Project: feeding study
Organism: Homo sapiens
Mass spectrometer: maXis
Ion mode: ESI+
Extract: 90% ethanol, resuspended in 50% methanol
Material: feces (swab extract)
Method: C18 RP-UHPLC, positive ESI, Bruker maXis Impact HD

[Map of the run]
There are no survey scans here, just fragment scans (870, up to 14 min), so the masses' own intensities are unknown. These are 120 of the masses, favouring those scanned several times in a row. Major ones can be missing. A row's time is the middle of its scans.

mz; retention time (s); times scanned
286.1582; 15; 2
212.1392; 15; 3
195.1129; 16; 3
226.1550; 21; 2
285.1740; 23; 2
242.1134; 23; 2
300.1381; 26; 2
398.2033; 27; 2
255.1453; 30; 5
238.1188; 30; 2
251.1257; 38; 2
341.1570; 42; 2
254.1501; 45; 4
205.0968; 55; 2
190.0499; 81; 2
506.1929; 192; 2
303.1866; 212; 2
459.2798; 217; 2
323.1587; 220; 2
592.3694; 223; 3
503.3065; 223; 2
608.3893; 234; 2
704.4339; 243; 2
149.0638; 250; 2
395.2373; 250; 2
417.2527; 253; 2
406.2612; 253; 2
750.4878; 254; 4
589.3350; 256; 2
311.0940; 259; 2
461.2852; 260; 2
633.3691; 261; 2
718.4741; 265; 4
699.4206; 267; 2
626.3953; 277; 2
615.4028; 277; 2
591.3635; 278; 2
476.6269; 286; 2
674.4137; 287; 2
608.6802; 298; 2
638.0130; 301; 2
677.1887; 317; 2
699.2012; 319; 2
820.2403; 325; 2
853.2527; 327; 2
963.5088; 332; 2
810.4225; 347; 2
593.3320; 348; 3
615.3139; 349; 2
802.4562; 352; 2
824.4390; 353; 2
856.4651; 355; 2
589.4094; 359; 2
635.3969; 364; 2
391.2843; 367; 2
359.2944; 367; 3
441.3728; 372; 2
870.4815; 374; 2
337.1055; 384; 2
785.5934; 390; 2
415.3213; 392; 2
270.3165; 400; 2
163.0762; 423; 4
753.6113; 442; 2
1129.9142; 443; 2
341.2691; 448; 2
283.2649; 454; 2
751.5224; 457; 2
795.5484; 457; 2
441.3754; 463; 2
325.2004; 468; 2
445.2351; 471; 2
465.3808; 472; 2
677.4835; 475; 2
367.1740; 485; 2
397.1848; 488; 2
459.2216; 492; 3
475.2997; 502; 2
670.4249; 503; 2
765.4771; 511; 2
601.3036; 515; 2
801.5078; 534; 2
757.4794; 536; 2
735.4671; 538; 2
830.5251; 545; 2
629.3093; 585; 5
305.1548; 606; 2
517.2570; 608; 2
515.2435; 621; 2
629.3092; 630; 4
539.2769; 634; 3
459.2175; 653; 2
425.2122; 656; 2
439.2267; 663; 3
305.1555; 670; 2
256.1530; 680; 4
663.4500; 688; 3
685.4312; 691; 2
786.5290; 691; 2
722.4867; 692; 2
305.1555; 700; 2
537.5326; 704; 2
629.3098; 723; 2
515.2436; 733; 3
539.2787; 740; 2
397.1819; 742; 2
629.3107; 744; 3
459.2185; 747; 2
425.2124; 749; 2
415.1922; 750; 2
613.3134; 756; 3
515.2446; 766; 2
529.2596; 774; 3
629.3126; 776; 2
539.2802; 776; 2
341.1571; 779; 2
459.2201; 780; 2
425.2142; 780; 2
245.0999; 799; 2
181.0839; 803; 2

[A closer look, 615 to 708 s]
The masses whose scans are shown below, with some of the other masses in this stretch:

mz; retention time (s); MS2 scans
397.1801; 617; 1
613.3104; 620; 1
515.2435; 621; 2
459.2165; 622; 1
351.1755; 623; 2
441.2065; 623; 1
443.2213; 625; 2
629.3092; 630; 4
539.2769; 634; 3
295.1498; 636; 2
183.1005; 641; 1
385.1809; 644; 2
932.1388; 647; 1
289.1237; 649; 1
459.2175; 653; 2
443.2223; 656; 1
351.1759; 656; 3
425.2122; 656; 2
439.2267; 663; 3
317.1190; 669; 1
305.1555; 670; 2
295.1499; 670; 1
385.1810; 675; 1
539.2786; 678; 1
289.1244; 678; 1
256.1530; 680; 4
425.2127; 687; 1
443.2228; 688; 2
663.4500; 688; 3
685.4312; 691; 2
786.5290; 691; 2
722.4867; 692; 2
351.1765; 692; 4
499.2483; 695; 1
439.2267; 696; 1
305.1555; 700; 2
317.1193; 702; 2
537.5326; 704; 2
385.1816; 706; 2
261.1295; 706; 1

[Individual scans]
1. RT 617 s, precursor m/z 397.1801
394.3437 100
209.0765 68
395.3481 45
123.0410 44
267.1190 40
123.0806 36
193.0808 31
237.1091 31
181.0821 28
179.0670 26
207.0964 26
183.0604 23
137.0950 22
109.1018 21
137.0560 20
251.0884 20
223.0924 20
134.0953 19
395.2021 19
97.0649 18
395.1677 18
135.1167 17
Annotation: C18H30NaO8+; most likely C18H30O8 as [M+Na]+. No structure assigned. This scan alone may not settle the call. Estimated probability 0.78.
Peak assignments:
267.1190 = C12H20NaO5+
251.0884 = C11H16NaO5+
237.1091 = C11H18NaO4+
179.0670 = C8H12NaO3+
135.1167 = C10H15+
123.0410 = C5H8NaO2+
109.1018 = C8H13+
97.0649 = C6H9O+

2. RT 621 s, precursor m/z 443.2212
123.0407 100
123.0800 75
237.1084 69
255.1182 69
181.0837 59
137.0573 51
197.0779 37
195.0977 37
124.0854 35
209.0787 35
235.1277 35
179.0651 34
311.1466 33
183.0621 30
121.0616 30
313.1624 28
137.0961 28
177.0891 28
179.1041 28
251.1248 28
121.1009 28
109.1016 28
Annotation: By mass alone: 109.1016 C8H13+. Formula: undetermined. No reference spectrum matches.

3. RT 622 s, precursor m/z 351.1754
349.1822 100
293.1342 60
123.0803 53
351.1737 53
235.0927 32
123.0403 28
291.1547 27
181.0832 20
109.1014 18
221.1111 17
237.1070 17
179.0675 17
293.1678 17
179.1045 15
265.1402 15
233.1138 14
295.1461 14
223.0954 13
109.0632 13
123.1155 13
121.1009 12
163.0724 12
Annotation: Losses from the precursor: C2H4O2 to 291.1547. By mass alone: 109.1014 C8H13+. Formula: undetermined. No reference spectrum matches.

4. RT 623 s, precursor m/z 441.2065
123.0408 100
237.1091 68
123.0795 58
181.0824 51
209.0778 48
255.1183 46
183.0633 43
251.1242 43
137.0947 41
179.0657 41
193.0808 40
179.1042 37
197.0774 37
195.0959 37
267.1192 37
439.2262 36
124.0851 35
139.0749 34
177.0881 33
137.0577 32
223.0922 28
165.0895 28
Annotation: C20H34NaO9+; most likely C20H34O9 as [M+Na]+. No structure assigned. This scan alone may not settle the call. Estimated probability 0.71.
Peak assignments:
267.1192 = C12H20NaO5+
251.1242 = C12H20NaO4+
237.1091 = C11H18NaO4+
209.0778 = C9H14NaO4+
197.0774 = C8H14NaO4+
183.0633 = C7H12NaO4+
181.0824 = C8H14NaO3+
179.1042 = C9H16NaO2+
177.0881 = C9H14NaO2+
165.0895 = C8H14NaO2+
139.0749 = C8H11O2+
137.0947 = C7H14NaO+
137.0577 = C6H10NaO2+
123.0408 = C5H8NaO2+

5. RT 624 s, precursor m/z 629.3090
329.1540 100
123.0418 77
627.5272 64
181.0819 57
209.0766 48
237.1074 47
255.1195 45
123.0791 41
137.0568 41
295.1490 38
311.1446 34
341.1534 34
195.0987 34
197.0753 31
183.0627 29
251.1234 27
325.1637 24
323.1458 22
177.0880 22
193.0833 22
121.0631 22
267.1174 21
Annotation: Formula: undetermined. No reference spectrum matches.

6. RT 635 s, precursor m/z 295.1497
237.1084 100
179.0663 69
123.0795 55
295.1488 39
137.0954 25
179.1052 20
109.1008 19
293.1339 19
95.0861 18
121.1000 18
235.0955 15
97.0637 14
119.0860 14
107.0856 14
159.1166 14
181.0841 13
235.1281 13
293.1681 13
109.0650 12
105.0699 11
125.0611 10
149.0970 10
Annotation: C14H24NaO5+; most likely C14H24O5 as [M+Na]+. No structure assigned. This scan alone may not settle the call. Estimated probability 0.70.
Peak assignments:
295.1488 = C14H24NaO5+ (precursor)
237.1084 = C11H18NaO4+ (C3H6O lost)
235.0955 = C11H16NaO4+ (C3H8O lost)
181.0841 = C8H14NaO3+
179.1052 = C9H16NaO2+
159.1166 = C12H15+
149.0970 = C10H13O+
137.0954 = C9H13O+
125.0611 = C7H9O2+
119.0860 = C9H11+
109.1008 = C8H13+
109.0650 = C7H9O+
107.0856 = C8H11+
105.0699 = C8H9+
95.0861 = C7H11+

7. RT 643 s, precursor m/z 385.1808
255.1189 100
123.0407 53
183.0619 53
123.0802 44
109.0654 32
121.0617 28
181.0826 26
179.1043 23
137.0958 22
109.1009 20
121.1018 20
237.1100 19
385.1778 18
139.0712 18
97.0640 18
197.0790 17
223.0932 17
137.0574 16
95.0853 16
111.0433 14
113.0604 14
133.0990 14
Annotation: By mass alone: 121.1018 C9H13+. Formula: undetermined. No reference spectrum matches.

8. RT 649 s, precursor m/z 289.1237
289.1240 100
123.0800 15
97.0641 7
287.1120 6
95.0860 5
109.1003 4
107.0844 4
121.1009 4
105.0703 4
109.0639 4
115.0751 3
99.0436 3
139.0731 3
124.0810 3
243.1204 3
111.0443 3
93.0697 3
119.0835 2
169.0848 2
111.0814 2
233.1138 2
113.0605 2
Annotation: By mass alone: 111.0814 C7H11O+, 105.0703 C8H9+, 95.0860 C7H11+, 93.0697 C7H9+. Candidate ion formulas, none certain: C17H21O2S+, score 0.11; C11H22NaO7+, score 0.08. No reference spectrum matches.

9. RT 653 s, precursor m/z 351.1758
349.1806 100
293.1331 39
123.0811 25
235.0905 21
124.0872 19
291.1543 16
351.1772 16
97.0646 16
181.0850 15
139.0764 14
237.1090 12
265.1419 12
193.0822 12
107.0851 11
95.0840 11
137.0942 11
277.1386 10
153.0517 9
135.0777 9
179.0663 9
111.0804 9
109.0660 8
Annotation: Best ion formula, uncertain: C17H28NaO6+. This scan alone may not settle the call.

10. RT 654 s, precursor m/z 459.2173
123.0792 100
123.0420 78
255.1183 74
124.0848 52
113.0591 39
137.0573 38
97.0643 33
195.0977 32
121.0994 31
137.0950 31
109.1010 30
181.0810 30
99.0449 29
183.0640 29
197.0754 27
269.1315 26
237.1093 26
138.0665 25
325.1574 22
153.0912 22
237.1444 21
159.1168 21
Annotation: By mass alone: 159.1168 C12H15+, 109.1010 C8H13+, 99.0449 C5H7O2+. Formula: undetermined. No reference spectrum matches.

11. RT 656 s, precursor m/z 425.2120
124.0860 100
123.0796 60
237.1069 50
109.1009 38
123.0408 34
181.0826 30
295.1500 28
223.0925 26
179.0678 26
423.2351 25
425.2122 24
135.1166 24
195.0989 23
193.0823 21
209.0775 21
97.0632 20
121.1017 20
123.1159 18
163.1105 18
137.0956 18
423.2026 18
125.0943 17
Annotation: By mass alone: 121.1017 C9H13+. Formula: undetermined. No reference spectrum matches.

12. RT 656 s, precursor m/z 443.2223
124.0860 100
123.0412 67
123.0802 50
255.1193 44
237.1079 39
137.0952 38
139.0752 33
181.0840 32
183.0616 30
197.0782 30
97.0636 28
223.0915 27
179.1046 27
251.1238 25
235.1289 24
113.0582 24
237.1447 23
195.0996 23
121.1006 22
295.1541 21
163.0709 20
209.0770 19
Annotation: Formula: undetermined. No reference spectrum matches.

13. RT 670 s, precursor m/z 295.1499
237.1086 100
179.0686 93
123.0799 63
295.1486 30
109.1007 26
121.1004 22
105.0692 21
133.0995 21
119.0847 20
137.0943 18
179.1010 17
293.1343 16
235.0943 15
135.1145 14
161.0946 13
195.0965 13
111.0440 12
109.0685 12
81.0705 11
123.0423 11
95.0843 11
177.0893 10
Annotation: By mass alone: 81.0705 C6H9+. Formula: undetermined. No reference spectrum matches.

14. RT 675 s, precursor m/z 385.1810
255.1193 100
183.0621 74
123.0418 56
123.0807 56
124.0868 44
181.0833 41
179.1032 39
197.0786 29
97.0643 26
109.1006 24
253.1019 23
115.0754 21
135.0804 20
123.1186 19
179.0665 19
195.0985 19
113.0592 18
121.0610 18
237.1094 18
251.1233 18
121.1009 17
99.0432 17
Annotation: Formula: undetermined. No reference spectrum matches.

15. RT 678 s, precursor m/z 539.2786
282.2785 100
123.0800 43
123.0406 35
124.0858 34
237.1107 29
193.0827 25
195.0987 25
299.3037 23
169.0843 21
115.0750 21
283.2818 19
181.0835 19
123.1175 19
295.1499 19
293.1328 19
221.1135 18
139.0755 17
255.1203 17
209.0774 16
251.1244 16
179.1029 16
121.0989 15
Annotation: By mass alone: 123.1175 C9H15+. Formula: undetermined. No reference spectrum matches.

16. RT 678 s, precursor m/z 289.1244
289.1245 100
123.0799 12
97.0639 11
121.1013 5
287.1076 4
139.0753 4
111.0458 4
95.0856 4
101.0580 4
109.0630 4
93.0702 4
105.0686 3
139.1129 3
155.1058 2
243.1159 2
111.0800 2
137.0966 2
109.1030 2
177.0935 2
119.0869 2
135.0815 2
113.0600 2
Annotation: By mass alone: 139.1129 C9H15O+, 135.0815 C9H11O+, 121.1013 C9H13+, 119.0869 C9H11+, 95.0856 C7H11+, 93.0702 C7H9+. Formula: undetermined. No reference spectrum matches.

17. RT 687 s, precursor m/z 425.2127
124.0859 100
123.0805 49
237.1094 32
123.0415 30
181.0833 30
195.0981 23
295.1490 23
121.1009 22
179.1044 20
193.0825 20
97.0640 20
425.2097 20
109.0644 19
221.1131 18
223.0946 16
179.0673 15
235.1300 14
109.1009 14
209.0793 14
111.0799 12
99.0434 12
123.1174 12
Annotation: By mass alone: 123.1174 C9H15+. Formula: undetermined. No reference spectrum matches.

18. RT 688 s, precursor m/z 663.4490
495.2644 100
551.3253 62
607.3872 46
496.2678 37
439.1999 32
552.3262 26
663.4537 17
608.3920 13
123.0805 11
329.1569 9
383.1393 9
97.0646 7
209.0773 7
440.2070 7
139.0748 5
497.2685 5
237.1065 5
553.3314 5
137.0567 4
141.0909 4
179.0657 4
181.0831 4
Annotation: Likely Tris(2,4-di-tert-butylphenyl)phosphate, CC(C)(C)c1ccc(OP(=O)(Oc2ccc(C(C)(C)C)cc2C(C)(C)C)Oc2ccc(C(C)(C)C)cc2C(C)(C)C)c(C(C)(C)C)c1 (C42H63O4P, [M+H]+). Estimated probability 0.81. Likely class: Organic phosphoric acids and derivatives.
Ranked candidates for C42H63O4P [M+H]+:
Tris(2,4-di-tert-butylphenyl)phosphate, CC(C)(C)c1ccc(OP(=O)(Oc2ccc(C(C)(C)C)cc2C(C)(C)C)Oc2ccc(C(C)(C)C)cc2C(C)(C)C)c(C(C)(C)C)c1: 81%
other: 19%
Peak assignments:
663.4537 = C42H64O4P+ (precursor)
607.3872 = C38H56O4P+ (C4H8 lost)
551.3253 = C34H48O4P+
495.2644 = C30H40O4P+
383.1393 = C22H24O4P+
97.0646 = C6H9O+

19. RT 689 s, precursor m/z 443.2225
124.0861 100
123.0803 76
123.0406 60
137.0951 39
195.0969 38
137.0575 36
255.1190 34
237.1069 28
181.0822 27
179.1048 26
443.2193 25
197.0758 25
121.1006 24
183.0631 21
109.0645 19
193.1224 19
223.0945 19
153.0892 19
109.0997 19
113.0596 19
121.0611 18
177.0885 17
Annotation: Formula: undetermined. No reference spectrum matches.

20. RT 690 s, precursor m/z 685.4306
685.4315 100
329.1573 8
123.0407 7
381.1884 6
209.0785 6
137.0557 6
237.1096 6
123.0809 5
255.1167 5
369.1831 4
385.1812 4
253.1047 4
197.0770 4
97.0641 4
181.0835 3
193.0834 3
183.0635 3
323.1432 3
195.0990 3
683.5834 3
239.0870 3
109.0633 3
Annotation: Appears at about the same time as scan 18, and together they fit one molecule, C42H63O4P, as [M+H]+ there and [M+Na]+ here. From this scan alone: Candidate ion formulas, none certain: C38H62NaO9+, score 0.10. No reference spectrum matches.

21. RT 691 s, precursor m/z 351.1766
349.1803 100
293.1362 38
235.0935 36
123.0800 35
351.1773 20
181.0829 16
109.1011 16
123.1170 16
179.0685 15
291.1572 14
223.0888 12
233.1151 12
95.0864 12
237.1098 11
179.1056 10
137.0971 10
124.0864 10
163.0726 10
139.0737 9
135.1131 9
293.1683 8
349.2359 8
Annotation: Losses from the precursor: C2H4O2 to 291.1572. By mass alone: 137.0971 C9H13O+, 123.1170 C9H15+, 109.1011 C8H13+, 95.0864 C7H11+. Formula: undetermined. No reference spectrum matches.

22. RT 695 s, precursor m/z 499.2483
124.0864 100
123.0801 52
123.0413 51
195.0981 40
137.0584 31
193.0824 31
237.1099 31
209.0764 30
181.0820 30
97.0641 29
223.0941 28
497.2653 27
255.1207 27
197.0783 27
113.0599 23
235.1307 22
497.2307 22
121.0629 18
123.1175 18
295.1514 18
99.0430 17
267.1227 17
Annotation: Best ion formula, uncertain: C23H40NaO10+. Estimated probability 0.56.
Peak assignments:
295.1514 = C14H24NaO5+
255.1207 = C11H20NaO5+
237.1099 = C11H18NaO4+
235.1307 = C12H20NaO3+
223.0941 = C10H16NaO4+
197.0783 = C8H14NaO4+
195.0981 = C9H16NaO3+
193.0824 = C9H14NaO3+
137.0584 = C6H10NaO2+
123.1175 = C9H15+
123.0413 = C5H8NaO2+
121.0629 = C6H10NaO+
113.0599 = C6H9O2+
97.0641 = C6H9O+

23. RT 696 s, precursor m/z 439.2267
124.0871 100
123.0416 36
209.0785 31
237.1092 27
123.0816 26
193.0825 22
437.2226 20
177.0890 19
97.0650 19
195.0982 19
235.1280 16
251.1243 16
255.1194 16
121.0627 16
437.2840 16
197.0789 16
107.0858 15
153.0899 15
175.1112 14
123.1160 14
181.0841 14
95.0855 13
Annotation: By mass alone: 107.0858 C8H11+, 95.0855 C7H11+. Formula: undetermined. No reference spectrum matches.

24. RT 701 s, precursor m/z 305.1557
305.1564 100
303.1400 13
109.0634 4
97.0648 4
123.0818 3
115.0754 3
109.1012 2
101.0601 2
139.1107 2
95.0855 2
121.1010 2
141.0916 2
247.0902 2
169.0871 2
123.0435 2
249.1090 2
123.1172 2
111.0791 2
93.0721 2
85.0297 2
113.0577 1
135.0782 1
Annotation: By mass alone: 123.1172 C9H15+, 109.1012 C8H13+, 95.0855 C7H11+, 85.0297 C4H5O2+. Formula: undetermined. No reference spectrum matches.

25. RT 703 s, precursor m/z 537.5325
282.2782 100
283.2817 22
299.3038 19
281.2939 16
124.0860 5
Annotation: [M+H]+ of C34H68N2O2; a weak lead is N-[2-(hexadecanoylamino)ethyl]hexadecanamide, CCCCCCCCCCCCCCCC(=O)NCCNC(=O)CCCCCCCCCCCCCCC or something close to it. Estimated probability 0.65.
Peak assignments:
299.3038 = C18H39N2O+
282.2782 = C18H36NO+
281.2939 = C18H37N2+

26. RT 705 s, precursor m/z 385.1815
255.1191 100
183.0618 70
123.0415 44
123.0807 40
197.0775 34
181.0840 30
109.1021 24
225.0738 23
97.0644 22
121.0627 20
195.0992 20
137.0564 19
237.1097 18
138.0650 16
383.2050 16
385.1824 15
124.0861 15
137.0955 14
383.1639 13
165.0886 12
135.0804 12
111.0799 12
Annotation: By mass alone: 109.1021 C8H13+. Candidate ion formulas, none certain: C17H30NaO8+, score 0.09. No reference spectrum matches.

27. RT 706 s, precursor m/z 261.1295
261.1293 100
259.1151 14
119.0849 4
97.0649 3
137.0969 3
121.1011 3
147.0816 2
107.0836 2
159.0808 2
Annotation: Best ion formula, uncertain: C19H17O+. This scan alone may not settle the call.

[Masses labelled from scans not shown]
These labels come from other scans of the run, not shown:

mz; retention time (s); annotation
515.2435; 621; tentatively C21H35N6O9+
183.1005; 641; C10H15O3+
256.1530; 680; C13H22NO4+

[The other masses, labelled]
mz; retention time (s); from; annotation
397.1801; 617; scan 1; probably C18H30O8 [M+Na]+
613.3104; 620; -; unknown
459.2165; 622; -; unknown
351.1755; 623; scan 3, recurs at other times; unknown (perhaps background, or a peak's tail)
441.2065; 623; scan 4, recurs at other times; probably C20H34O9 [M+Na]+ (perhaps background, or a peak's tail)
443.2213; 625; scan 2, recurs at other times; unknown (perhaps background, or a peak's tail)
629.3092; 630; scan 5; unknown
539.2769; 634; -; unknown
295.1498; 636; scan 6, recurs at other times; probably C14H24O5 [M+Na]+ (perhaps background, or a peak's tail)
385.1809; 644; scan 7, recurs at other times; unknown (perhaps background, or a peak's tail)
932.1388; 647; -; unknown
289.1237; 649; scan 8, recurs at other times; unknown (perhaps background, or a peak's tail)
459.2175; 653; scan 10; unknown
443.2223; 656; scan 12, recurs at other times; unknown (perhaps background, or a peak's tail)
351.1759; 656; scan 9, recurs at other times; tentatively C17H28NaO6+ (perhaps background, or a peak's tail)
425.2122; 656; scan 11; unknown
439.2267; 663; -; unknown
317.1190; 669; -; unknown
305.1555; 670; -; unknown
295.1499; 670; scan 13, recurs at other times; unknown (perhaps background, or a peak's tail)
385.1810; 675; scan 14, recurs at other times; unknown (perhaps background, or a peak's tail)
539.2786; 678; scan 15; unknown
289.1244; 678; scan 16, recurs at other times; unknown (perhaps background, or a peak's tail)
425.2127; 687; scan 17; unknown
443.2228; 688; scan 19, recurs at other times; unknown (perhaps background, or a peak's tail)
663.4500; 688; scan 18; likely Tris(2,4-di-tert-butylphenyl)phosphate, C42H63O4P [M+H]+, usually a lab contaminant
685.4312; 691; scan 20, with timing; probably [M+Na]+ of the molecule that gives 663.4500 (likely Tris(2,4-di-tert-butylphenyl)phosphate), usually a lab contaminant
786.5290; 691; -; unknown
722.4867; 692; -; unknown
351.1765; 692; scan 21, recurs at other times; unknown (perhaps background, or a peak's tail)
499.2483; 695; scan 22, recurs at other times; tentatively C23H40NaO10+ (perhaps background, or a peak's tail)
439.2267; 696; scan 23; unknown
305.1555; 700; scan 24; unknown
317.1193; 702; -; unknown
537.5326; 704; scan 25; tentatively N-[2-(hexadecanoylamino)ethyl]hexadecanamide or an isomer, C34H68N2O2 [M+H]+, usually a lab contaminant
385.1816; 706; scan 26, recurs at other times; unknown (perhaps background, or a peak's tail)
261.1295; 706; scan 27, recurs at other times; tentatively C19H17O+ (perhaps background, or a peak's tail)

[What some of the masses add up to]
- At 688 s, 2 masses probably come from one molecule, likely Tris(2,4-di-tert-butylphenyl)phosphate (C42H63O4P), usually a lab contaminant: 663.4500 [M+H]+ and 685.4312 [M+Na]+.